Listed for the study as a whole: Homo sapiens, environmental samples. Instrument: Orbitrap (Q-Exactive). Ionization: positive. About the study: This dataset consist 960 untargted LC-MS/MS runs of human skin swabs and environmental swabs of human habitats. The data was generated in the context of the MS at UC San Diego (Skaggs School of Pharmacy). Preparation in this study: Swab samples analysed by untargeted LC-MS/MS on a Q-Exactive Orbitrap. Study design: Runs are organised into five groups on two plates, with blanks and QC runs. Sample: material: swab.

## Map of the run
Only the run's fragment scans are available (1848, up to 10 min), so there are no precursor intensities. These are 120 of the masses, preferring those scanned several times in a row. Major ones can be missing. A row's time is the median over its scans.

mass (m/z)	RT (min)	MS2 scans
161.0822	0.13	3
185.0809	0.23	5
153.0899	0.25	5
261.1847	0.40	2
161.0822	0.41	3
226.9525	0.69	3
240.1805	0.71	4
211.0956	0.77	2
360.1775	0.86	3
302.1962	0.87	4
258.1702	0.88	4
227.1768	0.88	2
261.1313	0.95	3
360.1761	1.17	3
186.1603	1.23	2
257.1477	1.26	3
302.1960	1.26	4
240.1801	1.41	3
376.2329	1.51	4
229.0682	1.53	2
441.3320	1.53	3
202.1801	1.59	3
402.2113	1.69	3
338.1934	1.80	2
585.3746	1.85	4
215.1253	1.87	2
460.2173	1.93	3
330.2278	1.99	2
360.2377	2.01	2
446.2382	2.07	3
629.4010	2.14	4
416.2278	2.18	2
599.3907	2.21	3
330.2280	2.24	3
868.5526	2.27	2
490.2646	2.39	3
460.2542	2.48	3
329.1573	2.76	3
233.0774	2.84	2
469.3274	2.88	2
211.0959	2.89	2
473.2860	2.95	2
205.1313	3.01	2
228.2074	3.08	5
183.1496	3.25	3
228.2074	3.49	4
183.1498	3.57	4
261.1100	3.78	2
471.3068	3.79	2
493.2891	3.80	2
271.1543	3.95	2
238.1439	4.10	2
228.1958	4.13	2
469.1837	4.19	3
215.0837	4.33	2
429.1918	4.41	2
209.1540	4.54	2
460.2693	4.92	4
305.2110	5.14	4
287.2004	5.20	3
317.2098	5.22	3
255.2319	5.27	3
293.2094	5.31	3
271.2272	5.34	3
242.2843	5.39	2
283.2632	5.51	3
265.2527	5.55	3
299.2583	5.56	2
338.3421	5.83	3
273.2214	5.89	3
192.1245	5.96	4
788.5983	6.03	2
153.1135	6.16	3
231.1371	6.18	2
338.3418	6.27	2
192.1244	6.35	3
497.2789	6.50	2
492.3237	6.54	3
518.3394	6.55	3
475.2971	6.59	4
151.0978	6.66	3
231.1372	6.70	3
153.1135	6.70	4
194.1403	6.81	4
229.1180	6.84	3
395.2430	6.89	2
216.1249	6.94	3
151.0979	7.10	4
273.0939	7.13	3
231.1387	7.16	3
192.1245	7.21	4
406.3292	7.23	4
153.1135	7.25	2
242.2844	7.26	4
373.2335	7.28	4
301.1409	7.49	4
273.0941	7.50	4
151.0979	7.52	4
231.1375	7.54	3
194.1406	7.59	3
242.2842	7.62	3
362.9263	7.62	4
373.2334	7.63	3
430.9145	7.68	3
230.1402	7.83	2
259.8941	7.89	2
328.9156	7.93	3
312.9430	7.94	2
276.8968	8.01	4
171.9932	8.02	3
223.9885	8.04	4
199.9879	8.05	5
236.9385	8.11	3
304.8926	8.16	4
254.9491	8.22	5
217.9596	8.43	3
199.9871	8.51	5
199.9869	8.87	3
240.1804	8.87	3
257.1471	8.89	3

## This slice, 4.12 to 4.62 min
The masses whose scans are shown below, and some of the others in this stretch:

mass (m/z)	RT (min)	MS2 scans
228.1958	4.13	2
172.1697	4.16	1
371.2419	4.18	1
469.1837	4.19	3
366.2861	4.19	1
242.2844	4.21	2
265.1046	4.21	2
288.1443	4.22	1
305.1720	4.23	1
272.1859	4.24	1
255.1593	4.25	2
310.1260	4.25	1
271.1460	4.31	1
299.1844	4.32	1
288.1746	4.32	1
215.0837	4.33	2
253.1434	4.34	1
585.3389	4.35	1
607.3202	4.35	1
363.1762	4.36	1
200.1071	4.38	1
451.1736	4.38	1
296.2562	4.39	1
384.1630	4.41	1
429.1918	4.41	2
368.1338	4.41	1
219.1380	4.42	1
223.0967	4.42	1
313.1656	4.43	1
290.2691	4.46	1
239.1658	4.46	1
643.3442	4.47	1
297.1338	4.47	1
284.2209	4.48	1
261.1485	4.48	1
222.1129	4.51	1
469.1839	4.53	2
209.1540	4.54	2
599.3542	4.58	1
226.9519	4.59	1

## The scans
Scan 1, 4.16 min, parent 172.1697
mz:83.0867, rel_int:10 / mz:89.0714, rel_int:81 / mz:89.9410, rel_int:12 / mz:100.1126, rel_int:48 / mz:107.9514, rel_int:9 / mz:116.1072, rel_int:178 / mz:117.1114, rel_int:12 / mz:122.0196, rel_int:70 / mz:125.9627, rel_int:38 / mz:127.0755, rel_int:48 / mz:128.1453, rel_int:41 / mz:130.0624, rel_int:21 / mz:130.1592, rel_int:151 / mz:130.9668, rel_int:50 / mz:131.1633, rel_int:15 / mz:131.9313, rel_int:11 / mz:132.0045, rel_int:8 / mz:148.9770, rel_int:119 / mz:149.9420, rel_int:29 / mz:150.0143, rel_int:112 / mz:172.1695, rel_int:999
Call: Losses from the precursor: C2H2O to 130.1592, C4H8 to 116.1072. C10H22NO+; most likely C10H21NO as [M+H]+. No structure assigned.

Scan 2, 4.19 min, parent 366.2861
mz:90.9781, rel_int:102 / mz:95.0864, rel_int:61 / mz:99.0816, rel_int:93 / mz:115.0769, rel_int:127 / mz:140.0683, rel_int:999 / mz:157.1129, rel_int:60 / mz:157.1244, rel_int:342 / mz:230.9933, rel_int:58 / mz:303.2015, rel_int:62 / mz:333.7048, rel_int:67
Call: Tentative composition C18H40NO6+. A better scan would help confirm this. Some main peaks are unassigned, so the spectrum may be mixed.

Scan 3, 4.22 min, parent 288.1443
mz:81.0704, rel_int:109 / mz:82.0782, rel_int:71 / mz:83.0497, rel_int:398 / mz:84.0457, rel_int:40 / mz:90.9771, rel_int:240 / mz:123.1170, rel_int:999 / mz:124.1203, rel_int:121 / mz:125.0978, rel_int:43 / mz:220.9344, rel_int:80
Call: Tentative composition C13H22NO6+.

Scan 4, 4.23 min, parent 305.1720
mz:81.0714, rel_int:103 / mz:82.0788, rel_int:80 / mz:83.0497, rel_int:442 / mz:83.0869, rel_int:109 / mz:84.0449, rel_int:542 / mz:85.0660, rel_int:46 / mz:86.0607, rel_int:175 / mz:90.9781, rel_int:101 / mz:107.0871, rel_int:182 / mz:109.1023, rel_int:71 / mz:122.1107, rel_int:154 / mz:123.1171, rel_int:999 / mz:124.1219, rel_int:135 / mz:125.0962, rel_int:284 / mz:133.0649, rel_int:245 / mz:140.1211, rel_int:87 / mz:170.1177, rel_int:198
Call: C16H26NaO4+; most likely C16H26O4 as [M+Na]+. No structure assigned. This ion alone may not settle the call.

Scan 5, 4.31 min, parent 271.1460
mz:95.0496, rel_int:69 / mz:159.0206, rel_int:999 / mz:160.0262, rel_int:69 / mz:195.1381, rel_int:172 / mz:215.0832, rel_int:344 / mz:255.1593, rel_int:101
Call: Losses from the precursor: C4H8 to 215.0832. C14H24O3P+; most likely C14H23O3P as [M+H]+. No structure assigned. Likely class: Benzene and substituted derivatives.
Ranked candidates for C14H23O3P [M+H]+:
  bis(2-methylpropyl) phenyl phosphite, CC(C)COP(OCC(C)C)Oc1ccccc1 5%
  dibutyl phenyl phosphite, CCCCOP(OCCCC)Oc1ccccc1 5%
  not listed 90%

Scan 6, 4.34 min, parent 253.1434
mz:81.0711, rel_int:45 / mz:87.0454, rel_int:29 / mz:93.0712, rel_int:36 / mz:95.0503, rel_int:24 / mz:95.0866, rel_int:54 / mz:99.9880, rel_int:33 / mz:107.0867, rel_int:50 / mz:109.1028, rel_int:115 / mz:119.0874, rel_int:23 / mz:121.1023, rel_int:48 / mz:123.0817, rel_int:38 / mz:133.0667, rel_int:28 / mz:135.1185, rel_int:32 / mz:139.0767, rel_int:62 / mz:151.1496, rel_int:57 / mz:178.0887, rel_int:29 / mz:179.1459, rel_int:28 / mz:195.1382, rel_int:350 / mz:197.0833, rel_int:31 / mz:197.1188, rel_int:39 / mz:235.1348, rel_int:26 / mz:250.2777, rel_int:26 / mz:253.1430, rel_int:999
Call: Losses from the precursor: C5H8O4 to 121.1023, C6H10O4 to 107.0867. C14H21O4+; most likely C14H20O4 as [M+H]+. No structure assigned. A better scan would help confirm this.
Ranked candidates for C14H20O4 [M+H]+:
  ethyl 7-(3,5-dioxocyclopenten-1-yl)heptanoate, CCOC(=O)CCCCCCC1=CC(=O)CC1=O 7%
  CCOC(=O)CCCCCCC1C(=O)C=CC1=O (in silico) 7%
  not listed 86%

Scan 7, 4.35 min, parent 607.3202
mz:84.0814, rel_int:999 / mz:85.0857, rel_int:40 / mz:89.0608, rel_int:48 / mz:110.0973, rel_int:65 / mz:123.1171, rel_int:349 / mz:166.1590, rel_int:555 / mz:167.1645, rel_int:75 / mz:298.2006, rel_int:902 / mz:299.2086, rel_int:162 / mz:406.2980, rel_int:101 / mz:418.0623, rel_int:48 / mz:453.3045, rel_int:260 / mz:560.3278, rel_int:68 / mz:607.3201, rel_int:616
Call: By mass alone: 166.1590 C11H20N+, 123.1171 C9H15+, 110.0973 C7H12N+, 84.0814 C5H10N+. Possible markers: 84.0814 (lysine or pipecolate immonium).

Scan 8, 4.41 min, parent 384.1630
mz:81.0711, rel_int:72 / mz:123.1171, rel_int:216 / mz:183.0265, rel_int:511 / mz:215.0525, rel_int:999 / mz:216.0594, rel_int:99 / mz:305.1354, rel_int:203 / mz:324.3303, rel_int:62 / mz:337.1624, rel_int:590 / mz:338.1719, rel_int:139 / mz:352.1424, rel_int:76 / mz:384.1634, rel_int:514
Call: C16H27NNaO8+; most likely C16H27NO8 as [M+Na]+. No structure assigned.

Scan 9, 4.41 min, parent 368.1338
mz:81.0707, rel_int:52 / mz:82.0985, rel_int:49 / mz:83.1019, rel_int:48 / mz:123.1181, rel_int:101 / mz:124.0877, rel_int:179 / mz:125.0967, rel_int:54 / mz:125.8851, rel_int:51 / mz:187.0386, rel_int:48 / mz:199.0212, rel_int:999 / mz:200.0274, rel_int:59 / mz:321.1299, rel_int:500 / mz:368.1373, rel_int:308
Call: By mass alone: 125.0967 C8H13O+, 81.0707 C6H9+.

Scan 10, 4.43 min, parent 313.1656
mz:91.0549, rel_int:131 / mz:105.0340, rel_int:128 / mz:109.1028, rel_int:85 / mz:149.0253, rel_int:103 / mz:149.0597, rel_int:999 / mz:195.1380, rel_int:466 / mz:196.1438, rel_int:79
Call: C16H25O6+; most likely C16H24O6 as [M+H]+. No structure assigned.

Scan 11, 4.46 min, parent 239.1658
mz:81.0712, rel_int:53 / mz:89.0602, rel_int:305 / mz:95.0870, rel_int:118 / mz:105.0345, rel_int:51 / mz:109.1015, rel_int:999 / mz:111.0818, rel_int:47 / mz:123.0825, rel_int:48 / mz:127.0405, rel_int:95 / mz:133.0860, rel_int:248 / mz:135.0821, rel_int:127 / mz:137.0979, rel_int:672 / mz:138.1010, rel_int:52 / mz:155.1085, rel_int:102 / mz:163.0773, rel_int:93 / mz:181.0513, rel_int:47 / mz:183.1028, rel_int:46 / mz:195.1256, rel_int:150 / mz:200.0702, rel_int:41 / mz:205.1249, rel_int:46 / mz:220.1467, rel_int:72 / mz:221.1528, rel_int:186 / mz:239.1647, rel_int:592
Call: C14H23O3+; most likely C14H22O3 as [M+H]+. No structure assigned.

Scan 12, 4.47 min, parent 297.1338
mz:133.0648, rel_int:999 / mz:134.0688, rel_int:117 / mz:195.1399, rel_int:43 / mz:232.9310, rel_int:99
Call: C15H21O6+; most likely C15H20O6 as [M+H]+. No structure assigned.

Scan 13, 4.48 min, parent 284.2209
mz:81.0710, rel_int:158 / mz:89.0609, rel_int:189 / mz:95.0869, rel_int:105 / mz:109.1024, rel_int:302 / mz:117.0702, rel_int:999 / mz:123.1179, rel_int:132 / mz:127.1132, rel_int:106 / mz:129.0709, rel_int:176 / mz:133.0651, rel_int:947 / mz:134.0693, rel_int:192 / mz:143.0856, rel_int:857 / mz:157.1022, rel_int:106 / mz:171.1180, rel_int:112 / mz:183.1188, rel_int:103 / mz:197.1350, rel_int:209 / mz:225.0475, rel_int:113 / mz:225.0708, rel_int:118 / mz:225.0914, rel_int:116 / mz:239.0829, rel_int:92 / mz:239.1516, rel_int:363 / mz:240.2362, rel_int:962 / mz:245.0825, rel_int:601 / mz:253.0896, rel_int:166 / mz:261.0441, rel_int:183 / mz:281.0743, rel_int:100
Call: Unassigned.

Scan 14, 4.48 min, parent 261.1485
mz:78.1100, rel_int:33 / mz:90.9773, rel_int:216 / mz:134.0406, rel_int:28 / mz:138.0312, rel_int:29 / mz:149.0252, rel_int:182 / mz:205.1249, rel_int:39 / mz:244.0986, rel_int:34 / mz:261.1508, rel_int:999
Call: Elutes with scan 11, and the two masses fit one molecule, C14H22O3, as [M+H]+ there and [M+Na]+ here. Without that clue: Tentative composition C16H21O3+. This ion alone may not settle the call.

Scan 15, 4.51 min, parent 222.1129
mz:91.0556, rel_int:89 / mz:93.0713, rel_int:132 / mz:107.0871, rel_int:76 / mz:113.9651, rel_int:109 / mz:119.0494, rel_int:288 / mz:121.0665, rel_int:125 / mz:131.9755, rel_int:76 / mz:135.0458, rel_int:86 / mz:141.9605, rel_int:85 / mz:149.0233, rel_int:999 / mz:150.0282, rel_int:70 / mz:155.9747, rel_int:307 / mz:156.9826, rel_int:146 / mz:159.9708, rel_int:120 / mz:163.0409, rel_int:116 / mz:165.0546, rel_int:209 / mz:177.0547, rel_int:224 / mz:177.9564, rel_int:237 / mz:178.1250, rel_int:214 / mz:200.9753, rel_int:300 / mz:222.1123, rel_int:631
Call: Losses from the precursor: C2H7N to 177.0547, C3H9N to 163.0409, C5H7NO3 to 93.0713. Composition C12H16NO3+; not identified further. A better scan would help confirm this.

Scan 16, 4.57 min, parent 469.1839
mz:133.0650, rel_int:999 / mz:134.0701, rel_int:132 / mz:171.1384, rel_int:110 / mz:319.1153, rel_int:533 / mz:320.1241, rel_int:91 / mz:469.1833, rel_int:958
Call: Tentative composition C24H30NaO8+.

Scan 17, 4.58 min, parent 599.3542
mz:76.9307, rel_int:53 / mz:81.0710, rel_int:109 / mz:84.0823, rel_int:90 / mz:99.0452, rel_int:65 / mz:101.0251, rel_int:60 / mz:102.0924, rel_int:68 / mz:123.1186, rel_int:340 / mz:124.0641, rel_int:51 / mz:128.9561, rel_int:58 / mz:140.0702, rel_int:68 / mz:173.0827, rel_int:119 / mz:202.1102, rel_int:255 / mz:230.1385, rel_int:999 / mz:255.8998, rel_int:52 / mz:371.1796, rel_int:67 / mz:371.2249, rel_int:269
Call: By mass alone: 173.0827 C9H9N4+, 102.0924 C5H12NO+.

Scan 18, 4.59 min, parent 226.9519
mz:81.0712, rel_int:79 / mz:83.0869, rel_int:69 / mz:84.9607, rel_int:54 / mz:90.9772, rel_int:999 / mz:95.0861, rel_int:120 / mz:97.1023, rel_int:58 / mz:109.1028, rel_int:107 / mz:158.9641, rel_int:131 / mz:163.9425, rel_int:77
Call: Likely salt cluster ion.

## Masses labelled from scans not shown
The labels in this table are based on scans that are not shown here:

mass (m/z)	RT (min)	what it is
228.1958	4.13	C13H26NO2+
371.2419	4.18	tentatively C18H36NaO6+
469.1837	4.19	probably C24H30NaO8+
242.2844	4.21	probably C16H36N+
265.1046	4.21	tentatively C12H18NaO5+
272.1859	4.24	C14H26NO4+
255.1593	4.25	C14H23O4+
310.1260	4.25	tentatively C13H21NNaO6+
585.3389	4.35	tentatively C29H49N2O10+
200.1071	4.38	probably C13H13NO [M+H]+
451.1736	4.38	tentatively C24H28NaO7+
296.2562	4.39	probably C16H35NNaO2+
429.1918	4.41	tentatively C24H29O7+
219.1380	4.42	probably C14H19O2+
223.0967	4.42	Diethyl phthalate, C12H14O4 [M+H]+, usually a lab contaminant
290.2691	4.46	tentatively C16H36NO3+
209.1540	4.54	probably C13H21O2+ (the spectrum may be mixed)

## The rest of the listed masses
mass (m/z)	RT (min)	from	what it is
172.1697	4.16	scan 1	probably C10H21NO [M+H]+
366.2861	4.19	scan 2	tentatively C18H40NO6+ (the spectrum may be mixed)
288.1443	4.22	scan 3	tentatively C13H22NO6+
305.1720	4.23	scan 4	probably C16H26O4 [M+Na]+
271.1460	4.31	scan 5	probably C14H23O3P [M+H]+
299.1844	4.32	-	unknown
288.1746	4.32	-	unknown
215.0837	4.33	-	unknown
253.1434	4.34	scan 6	probably C14H20O4 [M+H]+
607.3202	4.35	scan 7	unknown
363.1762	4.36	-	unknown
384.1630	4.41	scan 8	probably C16H27NO8 [M+Na]+
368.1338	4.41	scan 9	unknown
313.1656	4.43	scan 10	probably C16H24O6 [M+H]+
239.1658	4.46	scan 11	probably C14H22O3 [M+H]+
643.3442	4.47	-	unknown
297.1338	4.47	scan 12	probably C15H20O6 [M+H]+
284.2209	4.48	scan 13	unknown
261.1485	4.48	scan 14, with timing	tentatively C16H21O3+, though it may just be [M+Na]+ of the molecule that gives 239.1658 (C14H22O3)
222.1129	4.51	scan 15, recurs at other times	probably C12H16NO3+ (perhaps background, or a peak's tail)
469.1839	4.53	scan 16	tentatively C24H30NaO8+
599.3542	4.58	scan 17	unknown
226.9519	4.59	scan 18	probably a salt cluster ion